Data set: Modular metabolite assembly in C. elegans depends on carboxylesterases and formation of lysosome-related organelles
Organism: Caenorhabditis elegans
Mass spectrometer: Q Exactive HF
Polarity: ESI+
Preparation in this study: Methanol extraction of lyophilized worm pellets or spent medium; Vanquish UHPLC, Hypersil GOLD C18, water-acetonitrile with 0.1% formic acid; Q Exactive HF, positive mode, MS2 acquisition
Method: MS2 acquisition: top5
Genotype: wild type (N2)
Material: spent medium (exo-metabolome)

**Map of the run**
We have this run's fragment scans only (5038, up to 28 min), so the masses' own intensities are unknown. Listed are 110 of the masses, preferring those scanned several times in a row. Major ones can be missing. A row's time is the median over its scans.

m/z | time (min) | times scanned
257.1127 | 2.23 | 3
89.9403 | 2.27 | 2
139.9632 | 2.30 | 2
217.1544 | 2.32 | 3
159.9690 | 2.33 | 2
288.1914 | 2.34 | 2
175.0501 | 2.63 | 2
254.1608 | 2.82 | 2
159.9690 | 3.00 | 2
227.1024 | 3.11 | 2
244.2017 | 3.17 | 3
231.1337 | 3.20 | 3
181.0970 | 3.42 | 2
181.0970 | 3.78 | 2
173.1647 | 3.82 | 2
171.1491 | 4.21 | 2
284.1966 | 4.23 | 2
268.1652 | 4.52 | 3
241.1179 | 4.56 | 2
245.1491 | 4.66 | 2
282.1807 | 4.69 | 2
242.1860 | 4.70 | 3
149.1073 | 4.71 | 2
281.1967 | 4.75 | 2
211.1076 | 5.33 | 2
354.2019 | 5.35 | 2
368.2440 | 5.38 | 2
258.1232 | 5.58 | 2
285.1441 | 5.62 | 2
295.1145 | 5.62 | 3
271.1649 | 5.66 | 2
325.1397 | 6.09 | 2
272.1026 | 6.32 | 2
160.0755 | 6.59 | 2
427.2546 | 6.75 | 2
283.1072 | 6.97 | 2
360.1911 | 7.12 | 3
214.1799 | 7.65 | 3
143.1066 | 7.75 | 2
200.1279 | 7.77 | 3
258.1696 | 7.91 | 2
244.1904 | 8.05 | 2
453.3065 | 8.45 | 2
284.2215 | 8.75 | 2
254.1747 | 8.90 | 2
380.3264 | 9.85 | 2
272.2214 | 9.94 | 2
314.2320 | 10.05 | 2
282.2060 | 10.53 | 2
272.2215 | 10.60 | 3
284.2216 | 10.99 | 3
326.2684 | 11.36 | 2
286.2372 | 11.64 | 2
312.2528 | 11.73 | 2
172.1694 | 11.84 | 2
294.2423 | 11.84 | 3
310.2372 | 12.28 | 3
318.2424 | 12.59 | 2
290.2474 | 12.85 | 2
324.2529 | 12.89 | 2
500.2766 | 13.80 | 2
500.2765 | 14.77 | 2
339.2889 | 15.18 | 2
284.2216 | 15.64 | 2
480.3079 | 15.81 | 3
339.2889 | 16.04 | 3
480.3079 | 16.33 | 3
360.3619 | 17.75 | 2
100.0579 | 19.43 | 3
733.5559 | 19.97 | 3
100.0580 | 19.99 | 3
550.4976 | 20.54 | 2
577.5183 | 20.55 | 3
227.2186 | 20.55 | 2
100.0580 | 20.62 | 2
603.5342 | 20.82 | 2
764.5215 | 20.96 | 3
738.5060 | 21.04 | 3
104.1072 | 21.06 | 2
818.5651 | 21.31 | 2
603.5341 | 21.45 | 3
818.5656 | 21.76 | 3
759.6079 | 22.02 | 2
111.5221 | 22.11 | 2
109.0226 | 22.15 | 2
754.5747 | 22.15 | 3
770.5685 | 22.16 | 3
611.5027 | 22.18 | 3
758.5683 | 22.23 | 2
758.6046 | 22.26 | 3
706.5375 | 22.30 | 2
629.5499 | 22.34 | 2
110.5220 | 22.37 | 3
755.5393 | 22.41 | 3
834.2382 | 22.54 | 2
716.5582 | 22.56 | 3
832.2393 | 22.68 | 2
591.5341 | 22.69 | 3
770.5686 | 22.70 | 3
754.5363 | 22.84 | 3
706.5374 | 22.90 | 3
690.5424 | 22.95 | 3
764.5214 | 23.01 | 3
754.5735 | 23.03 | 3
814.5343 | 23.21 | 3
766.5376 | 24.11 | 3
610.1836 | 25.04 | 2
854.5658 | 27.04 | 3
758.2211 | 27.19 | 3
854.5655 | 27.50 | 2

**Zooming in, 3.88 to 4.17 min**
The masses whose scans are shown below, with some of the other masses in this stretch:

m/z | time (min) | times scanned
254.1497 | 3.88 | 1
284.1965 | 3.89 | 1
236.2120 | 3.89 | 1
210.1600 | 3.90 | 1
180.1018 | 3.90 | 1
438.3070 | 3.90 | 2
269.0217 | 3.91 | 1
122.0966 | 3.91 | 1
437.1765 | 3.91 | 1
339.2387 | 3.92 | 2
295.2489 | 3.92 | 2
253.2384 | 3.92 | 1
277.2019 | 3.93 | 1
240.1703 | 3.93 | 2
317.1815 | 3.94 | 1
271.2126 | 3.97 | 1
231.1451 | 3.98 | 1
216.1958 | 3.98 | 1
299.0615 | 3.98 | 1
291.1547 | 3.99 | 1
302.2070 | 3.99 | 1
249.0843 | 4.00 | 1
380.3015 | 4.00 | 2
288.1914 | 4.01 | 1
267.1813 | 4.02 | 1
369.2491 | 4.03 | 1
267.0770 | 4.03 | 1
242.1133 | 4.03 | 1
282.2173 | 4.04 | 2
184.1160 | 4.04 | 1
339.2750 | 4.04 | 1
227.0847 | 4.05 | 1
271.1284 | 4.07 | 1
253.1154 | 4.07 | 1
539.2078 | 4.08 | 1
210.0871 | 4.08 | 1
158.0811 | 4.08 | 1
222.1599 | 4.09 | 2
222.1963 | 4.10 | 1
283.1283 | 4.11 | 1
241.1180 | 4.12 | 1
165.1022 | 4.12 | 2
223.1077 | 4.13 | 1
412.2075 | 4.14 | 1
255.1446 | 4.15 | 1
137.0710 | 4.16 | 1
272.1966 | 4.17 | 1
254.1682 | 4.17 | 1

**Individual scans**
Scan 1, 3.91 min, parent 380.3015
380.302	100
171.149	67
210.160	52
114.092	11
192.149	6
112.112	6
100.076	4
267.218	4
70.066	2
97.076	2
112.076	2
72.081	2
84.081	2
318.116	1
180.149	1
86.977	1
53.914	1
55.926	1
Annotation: By mass alone: 114.092 C6H12NO+, 112.112 C7H14N+, 100.076 C5H10NO+.

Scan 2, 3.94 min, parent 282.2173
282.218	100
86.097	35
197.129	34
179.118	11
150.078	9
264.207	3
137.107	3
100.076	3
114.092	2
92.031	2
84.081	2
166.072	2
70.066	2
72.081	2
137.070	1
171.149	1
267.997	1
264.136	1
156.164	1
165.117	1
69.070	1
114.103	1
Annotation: C15H28N3O2+; most likely C15H27N3O2 as [M+H]+. No structure assigned.
Fragment ions:
m/z 282.218 precursor
m/z 264.207 C15H26N3O+ (H2O lost)
m/z 197.129 C10H17N2O2+ (C5H11N lost)
m/z 179.118 C10H15N2O+ (C5H13NO lost)
m/z 137.107 C8H13N2+ (C7H15NO2 lost)
m/z 114.092 C6H12NO+ (C9H16N2O lost)
m/z 100.076 C5H10NO+ (C10H18N2O lost)
m/z 86.097 C5H12N+ (C10H16N2O2 lost)
m/z 84.081 C5H10N+ (C10H18N2O2 lost)
m/z 72.081 C4H10N+
m/z 70.066 C4H8N+
Possible structures for C15H27N3O2 [M+H]+ (probability):
CC1NC(=O)NC1CCCCCC(=O)N1CCCCC1 (in silico) 12%
not listed 88%

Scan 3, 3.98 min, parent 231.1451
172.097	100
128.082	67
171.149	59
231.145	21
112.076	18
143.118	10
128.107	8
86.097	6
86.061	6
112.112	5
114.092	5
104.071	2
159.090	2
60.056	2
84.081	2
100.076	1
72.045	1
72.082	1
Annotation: By mass alone: 143.118 C7H15N2O+, 128.107 C7H14NO+, 128.082 C5H10N3O+, 112.076 C6H10NO+, 86.097 C5H12N+, 86.061 C4H8NO+.

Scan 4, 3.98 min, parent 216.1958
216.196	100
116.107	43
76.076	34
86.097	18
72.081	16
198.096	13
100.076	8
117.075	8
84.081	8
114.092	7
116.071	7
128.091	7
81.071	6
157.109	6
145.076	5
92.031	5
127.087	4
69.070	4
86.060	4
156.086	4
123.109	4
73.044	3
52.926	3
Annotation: Composition C12H26NO2+; not identified further.
Fragment ions:
m/z 216.196 precursor
m/z 116.107 C6H14NO+ (C6H12O lost)
m/z 116.071 C5H10NO2+ (C7H16 lost)
m/z 114.092 C6H12NO+ (C6H14O lost)
m/z 100.076 C5H10NO+ (C7H16O lost)
m/z 86.097 C5H12N+ (C7H14O2 lost)
m/z 86.060 C4H8NO+ (C8H18O lost)
m/z 84.081 C5H10N+ (C7H16O2 lost)
m/z 81.071 C6H9+
m/z 76.076 C3H10NO+ (C9H16O lost)
m/z 72.081 C4H10N+ (C8H16O2 lost)
m/z 69.070 C5H9+ (C7H17NO2 lost)

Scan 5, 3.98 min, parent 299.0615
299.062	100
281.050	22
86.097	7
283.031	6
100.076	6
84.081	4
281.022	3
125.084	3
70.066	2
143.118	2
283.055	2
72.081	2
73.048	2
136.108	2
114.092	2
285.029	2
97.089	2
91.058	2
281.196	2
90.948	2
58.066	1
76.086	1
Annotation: By mass alone: 86.097 C5H12N+, 84.081 C5H10N+, 72.081 C4H10N+. Possible markers: 86.097 (leucine or isoleucine immonium), 84.081 (lysine or pipecolate immonium).

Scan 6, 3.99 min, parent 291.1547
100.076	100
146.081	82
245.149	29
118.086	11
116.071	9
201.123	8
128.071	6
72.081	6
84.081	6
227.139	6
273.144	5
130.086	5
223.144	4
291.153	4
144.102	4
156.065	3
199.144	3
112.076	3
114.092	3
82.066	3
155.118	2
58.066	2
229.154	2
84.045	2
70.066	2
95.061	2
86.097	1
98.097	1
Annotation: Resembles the [M+H]+ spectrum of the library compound (CC(NC(C(=O)O)C(C)O)C(=O)O, m/z 192.0866); the precursor differs by +C5H9NO. So [M+H]+ of C12H22N2O6. The formula is firmer than the structure.
Fragment ions:
m/z 291.153 precursor
m/z 245.149 C11H21N2O4+ (CH2O2 lost)
m/z 227.139 C11H19N2O3+ (CH2O2 + H2O lost)
m/z 201.123 C9H17N2O3+ (C3H6O3 lost)
m/z 199.144 C10H19N2O2+ (C2H4O4 lost)
m/z 156.065 C7H10NO3+ (C5H13NO3 lost)
m/z 155.118 C8H15N2O+ (C4H8O5 lost)
m/z 146.081 C6H12NO3+ (C6H11NO3 lost)
m/z 128.071 C6H10NO2+ (C6H13NO4 lost)
m/z 118.086 C5H12NO2+ (C7H11NO4 lost)
m/z 100.076 C5H10NO+ (C7H13NO5 lost)
m/z 84.081 C5H10N+
m/z 82.066 C5H8N+

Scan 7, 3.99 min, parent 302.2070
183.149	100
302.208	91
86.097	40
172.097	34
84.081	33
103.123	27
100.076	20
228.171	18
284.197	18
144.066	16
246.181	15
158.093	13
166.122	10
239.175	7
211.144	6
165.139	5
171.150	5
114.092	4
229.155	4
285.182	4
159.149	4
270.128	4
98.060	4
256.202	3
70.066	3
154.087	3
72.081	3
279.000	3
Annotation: C14H28N3O4+; most likely C14H27N3O4 as [M+H]+. No structure assigned. Class: Carboxylic acids and derivatives.
Fragment ions:
m/z 302.208 precursor
m/z 285.182 C14H25N2O4+ (NH3 lost)
m/z 284.197 C14H26N3O3+ (H2O lost)
m/z 246.181 C11H24N3O3+ (C3H4O lost)
m/z 239.175 C13H23N2O2+ (CH5NO2 lost)
m/z 229.155 C11H21N2O3+ (C3H7NO lost)
m/z 228.171 C11H22N3O2+ (C3H6O2 lost)
m/z 211.144 C11H19N2O2+ (C3H9NO2 lost)
m/z 183.149 C10H19N2O+ (C4H9NO3 lost)
m/z 172.097 C8H14NO3+ (C6H14N2O lost)
m/z 171.150 C9H19N2O+ (C5H9NO3 lost)
m/z 166.122 C10H16NO+ (C4H12N2O3 lost)
m/z 165.139 C10H17N2+ (C4H11NO4 lost)
m/z 158.093 C6H12N3O2+ (C8H16O2 lost)
m/z 144.066 C6H10NO3+ (C8H18N2O lost)
m/z 114.092 C6H12NO+ (C8H16N2O3 lost)
m/z 103.123 C5H15N2+ (C9H13NO4 lost)
m/z 100.076 C5H10NO+
m/z 86.097 C5H12N+
m/z 84.081 C5H10N+

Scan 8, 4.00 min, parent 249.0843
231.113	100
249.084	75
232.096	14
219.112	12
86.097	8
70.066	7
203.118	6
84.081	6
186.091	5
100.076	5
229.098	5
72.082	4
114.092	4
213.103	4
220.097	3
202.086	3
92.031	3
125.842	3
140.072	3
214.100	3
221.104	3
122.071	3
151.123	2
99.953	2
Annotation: Composition C10H14N2NaO4+; not identified further. Another ion of the same compound would help confirm this.

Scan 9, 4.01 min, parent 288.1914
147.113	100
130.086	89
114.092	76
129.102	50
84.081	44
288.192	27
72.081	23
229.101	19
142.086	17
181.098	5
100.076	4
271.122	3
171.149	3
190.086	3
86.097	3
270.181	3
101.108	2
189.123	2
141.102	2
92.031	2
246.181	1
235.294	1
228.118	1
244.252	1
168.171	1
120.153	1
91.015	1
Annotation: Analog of isoleucyl-lysine (CCC(C)C(N)C(=O)NC(CCCCN)C(=O)O); mass difference +27.9949, +CO. Likely C13H25N3O4, observed as [M+H]+. The formula is firmer than the structure.
Fragment ions:
m/z 288.192 precursor
m/z 189.123 C8H17N2O3+ (C5H9NO lost)
m/z 147.113 C6H15N2O2+ (C7H11NO2 lost)
m/z 130.086 C6H12NO2+ (C7H14N2O2 lost)
m/z 129.102 C6H13N2O+ (C7H13NO3 lost)
m/z 114.092 C6H12NO+ (C7H14N2O3 lost)
m/z 101.108 C5H13N2+ (C8H13NO4 lost)
m/z 100.076 C5H10NO+ (C8H16N2O3 lost)
m/z 86.097 C5H12N+
m/z 84.081 C5H10N+
m/z 72.081 C4H10N+

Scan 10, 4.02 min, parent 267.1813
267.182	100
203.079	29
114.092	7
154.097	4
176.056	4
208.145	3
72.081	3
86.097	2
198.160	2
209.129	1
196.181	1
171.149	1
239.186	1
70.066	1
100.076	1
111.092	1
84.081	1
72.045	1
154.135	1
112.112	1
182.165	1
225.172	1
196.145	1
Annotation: By mass alone: 154.097 C7H12N3O+, 114.092 C6H12NO+, 86.097 C5H12N+, 72.081 C4H10N+.

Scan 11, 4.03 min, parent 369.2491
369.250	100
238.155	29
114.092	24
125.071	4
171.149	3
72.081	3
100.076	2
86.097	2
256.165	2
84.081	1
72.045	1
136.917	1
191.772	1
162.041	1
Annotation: Tentative composition C18H33N4O4+.
Fragment ions:
m/z 369.250 precursor
m/z 238.155 C12H20N3O2+ (C6H13NO2 lost)
m/z 171.149 C9H19N2O+ (C9H14N2O3 lost)
m/z 125.071 C6H9N2O+
m/z 114.092 C6H12NO+
m/z 100.076 C5H10NO+
m/z 86.097 C5H12N+
m/z 84.081 C5H10N+
m/z 72.081 C4H10N+
m/z 72.045 C3H6NO+

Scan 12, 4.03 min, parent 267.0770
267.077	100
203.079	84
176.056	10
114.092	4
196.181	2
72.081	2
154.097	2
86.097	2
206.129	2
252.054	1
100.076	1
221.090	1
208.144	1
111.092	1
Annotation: Tentatively Cyclo(L-Pro-OMet), C[S+]([O-])CCC1NC(=O)C2CCCN2C1=O or a related isomer (C10H16N2O3S, [M+Na]+). Class: Carboxylic acids and derivatives. Another ion of the same compound would help confirm this.
Fragment ions:
m/z 267.077 precursor
m/z 203.079 C9H12N2NaO2+ (CH4OS lost)
m/z 176.056 C7H9N2NaO2+•
m/z 114.092 C6H12NO+ (C4H4NNaO2S lost)

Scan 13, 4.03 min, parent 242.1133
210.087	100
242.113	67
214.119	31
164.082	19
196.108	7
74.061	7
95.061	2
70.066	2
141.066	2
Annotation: Composition C10H16N3O4+; not identified further.
Fragment ions:
m/z 242.113 precursor
m/z 214.119 C9H16N3O3+ (CO lost)
m/z 210.087 C9H12N3O3+ (CH4O lost)
m/z 196.108 C9H14N3O2+ (CH2O2 lost)
m/z 164.082 C8H10N3O+ (C2H6O3 lost)
m/z 74.061 C3H8NO+ (C7H8N2O3 lost)

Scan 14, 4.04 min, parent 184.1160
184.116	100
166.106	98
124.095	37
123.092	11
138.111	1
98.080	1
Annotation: Losses from the precursor: H2O to 166.106, C2H4O2 to 124.095.

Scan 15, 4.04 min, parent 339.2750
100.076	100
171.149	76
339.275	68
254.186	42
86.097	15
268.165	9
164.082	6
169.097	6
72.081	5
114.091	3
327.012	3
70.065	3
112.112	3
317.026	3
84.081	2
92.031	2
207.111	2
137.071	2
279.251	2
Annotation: Tentative composition C18H35N4O2+. Another ion of the same compound would help confirm this.
Fragment ions:
m/z 339.275 precursor
m/z 171.149 C9H19N2O+ (C9H16N2O lost)
m/z 169.097 C8H13N2O2+ (C10H22N2 lost)
m/z 164.082 C8H10N3O+
m/z 100.076 C5H10NO+
m/z 86.097 C5H12N+
m/z 72.081 C4H10N+

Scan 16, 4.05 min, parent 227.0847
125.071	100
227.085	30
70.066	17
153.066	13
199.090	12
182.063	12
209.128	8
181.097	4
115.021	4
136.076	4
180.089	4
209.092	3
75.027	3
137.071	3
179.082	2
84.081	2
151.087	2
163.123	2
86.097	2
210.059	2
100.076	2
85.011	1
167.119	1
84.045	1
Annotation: Tentative composition C10H15N2O2S+.
Fragment ions:
m/z 227.085 precursor
m/z 199.090 C9H15N2OS+ (CO lost)
m/z 182.063 C9H12NOS+ (CH3NO lost)
m/z 153.066 C7H9N2O2+ (C3H6S lost)
m/z 125.071 C6H9N2O+ (C4H6OS lost)
m/z 70.066 C4H8N+ (C6H7NO2S lost)

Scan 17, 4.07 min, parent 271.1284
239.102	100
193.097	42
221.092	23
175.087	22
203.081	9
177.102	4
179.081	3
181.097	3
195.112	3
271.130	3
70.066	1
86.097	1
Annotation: C12H19N2O5+; most likely C12H18N2O5 as [M+H]+. No structure assigned.
Fragment ions:
m/z 271.130 precursor
m/z 239.102 C11H15N2O4+ (CH4O lost)
m/z 221.092 C11H13N2O3+
m/z 203.081 C11H11N2O2+
m/z 193.097 C10H13N2O2+ (C2H6O3 lost)
m/z 175.087 C10H11N2O+

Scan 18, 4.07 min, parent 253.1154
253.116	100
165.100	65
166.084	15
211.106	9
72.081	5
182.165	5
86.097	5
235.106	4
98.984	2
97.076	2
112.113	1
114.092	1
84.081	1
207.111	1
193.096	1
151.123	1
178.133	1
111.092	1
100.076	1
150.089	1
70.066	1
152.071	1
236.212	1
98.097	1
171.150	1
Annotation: Likely N,N'-Diacetyl-lysine, CC(=O)NCCCCC(NC(C)=O)C(=O)O (C10H18N2O4, [M+Na]+). Class: Carboxylic acids and derivatives.
Fragment ions:
m/z 253.116 precursor
m/z 235.106 C10H16N2NaO3+ (H2O lost)
m/z 211.106 C8H16N2NaO3+ (C2H2O lost)
m/z 166.084 C7H13NNaO2+ (C3H5NO2 lost)
m/z 165.100 C7H14N2NaO+ (C3H4O3 lost)
m/z 86.097 C5H12N+ (C5H6NNaO4 lost)
m/z 72.081 C4H10N+ (C6H8NNaO4 lost)
Possible structures for C10H18N2O4 [M+Na]+ (probability):
N,N'-Diacetyl-lysine, CC(=O)NCCCCC(NC(C)=O)C(=O)O 79%
not listed 21%

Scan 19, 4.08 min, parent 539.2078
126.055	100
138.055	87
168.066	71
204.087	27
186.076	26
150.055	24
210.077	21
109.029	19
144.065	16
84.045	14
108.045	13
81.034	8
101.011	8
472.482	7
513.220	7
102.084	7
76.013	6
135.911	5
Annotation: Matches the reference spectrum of (NAG)(DAM)-None. Formula C21H34N2O14, ion [M+H]+, structure CC(=O)NC1C(OC2C(COC(C)=O)OC(O)C(NC(C)=O)C2OC(C)C(=O)O)OC(CO)C(O)C1O. Belongs to Organooxygen compounds.
Fragment ions:
m/z 210.077 C10H12NO4+
m/z 204.087 C8H14NO5+ HexNAc oxonium
m/z 186.076 C8H12NO4+
m/z 168.066 C8H10NO3+
m/z 150.055 C8H8NO2+
m/z 144.065 C6H10NO3+
m/z 138.055 C7H8NO2+
m/z 126.055 C6H8NO2+
m/z 109.029 C6H5O2+
m/z 108.045 C6H6NO+
m/z 84.045 C4H6NO+

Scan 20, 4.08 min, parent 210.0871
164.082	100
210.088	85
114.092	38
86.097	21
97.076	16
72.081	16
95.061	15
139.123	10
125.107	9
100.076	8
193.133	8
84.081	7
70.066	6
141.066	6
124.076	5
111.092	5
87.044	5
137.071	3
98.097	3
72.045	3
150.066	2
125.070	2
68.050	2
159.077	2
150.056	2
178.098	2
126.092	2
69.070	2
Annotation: Composition C9H12N3O3+; not identified further.
Fragment ions:
m/z 210.088 precursor
m/z 164.082 C8H10N3O+ (CH2O2 lost)
m/z 141.066 C6H9N2O2+ (C3H3NO lost)
m/z 124.076 C7H10NO+ (C2H2N2O2 lost)
m/z 114.092 C6H12NO+ (C3N2O2 lost)
m/z 111.092 C6H11N2+ (C3HNO3 lost)
m/z 100.076 C5H10NO+ (C4H2N2O2 lost)
m/z 97.076 C5H9N2+ (C4H3NO3 lost)
m/z 95.061 C5H7N2+ (C4H5NO3 lost)
m/z 87.044 C4H7O2+ (C5H5N3O lost)
m/z 84.081 C5H10N+ (C4H2N2O3 lost)
m/z 70.066 C4H8N+ (C5H4N2O3 lost)

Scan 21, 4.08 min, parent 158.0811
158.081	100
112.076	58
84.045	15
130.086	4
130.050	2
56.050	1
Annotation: C7H12NO3+; most likely C7H11NO3 as [M+H]+. No structure assigned.
Fragment ions:
m/z 158.081 precursor
m/z 130.086 C6H12NO2+ (CO lost)
m/z 112.076 C6H10NO+ (CH2O2 lost)
m/z 84.045 C4H6NO+ (C3H6O2 lost)

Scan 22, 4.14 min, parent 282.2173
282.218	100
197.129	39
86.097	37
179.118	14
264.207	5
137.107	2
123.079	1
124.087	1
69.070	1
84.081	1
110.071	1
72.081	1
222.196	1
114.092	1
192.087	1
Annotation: C15H28N3O2+; most likely C15H27N3O2 as [M+H]+. No structure assigned.
Fragment ions:
m/z 282.218 precursor
m/z 264.207 C15H26N3O+ (H2O lost)
m/z 197.129 C10H17N2O2+ (C5H11N lost)
m/z 179.118 C10H15N2O+ (C5H13NO lost)
m/z 137.107 C8H13N2+ (C7H15NO2 lost)
m/z 86.097 C5H12N+ (C10H16N2O2 lost)
Possible structures for C15H27N3O2 [M+H]+ (probability):
CC1NC(=O)NC1CCCCCC(=O)N1CCCCC1 (in silico) 12%
not listed 88%

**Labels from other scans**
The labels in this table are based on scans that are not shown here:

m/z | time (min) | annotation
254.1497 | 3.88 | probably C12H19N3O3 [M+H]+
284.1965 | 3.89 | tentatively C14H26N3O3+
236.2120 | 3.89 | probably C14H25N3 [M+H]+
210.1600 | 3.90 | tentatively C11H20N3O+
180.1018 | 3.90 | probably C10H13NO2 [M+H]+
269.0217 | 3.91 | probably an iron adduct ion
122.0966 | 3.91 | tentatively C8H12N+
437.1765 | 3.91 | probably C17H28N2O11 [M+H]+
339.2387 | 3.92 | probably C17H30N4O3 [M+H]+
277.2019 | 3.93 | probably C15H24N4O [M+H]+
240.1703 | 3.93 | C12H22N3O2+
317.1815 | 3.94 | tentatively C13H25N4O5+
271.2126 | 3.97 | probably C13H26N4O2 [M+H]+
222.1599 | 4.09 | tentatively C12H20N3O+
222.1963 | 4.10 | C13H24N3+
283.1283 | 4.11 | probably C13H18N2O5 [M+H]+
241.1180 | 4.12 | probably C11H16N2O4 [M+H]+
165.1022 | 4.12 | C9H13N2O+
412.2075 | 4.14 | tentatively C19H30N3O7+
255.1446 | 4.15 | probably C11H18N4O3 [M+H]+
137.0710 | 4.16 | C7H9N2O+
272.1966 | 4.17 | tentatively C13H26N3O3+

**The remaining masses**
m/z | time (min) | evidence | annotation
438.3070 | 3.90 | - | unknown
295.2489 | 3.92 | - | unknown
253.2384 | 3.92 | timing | probably [M+NH4]+ of the molecule that gives 236.2120 (C14H25N3)
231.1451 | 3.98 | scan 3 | unknown
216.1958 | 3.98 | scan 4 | C12H26NO2+
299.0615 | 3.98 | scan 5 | unknown
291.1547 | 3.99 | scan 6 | probably C12H22N2O6 [M+H]+
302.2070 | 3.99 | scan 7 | probably C14H27N3O4 [M+H]+
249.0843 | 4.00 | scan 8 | probably C10H14N2NaO4+
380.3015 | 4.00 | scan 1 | unknown
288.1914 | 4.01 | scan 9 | probably C13H25N3O4 [M+H]+
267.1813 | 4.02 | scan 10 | unknown
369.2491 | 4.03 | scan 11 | tentatively C18H33N4O4+
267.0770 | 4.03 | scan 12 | tentatively Cyclo(L-Pro-OMet) or an isomer, C10H16N2O3S [M+Na]+
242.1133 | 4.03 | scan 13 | C10H16N3O4+
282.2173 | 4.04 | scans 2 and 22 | probably C15H27N3O2 [M+H]+
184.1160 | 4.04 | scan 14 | unknown
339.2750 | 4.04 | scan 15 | tentatively C18H35N4O2+
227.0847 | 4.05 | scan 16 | tentatively C10H15N2O2S+
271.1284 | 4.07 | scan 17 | probably C12H18N2O5 [M+H]+
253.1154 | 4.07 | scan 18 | likely N,N'-Diacetyl-lysine, C10H18N2O4 [M+Na]+
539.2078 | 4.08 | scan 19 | putatively (NAG)(DAM)-None, C21H34N2O14 [M+H]+
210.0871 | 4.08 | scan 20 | C9H12N3O3+
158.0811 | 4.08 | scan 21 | probably C7H11NO3 [M+H]+
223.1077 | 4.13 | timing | probably [M+H-H2O]+ of the molecule that gives 241.1180 (C11H16N2O4)
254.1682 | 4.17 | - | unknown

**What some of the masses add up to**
- At 3.89 min, 2 masses probably come from one molecule, C14H25N3: 236.2120 [M+H]+ and 253.2384 [M+NH4]+.
- At 4.12 min, 2 masses probably come from one molecule, C11H16N2O4: 241.1180 [M+H]+ and 223.1077 [M+H-H2O]+.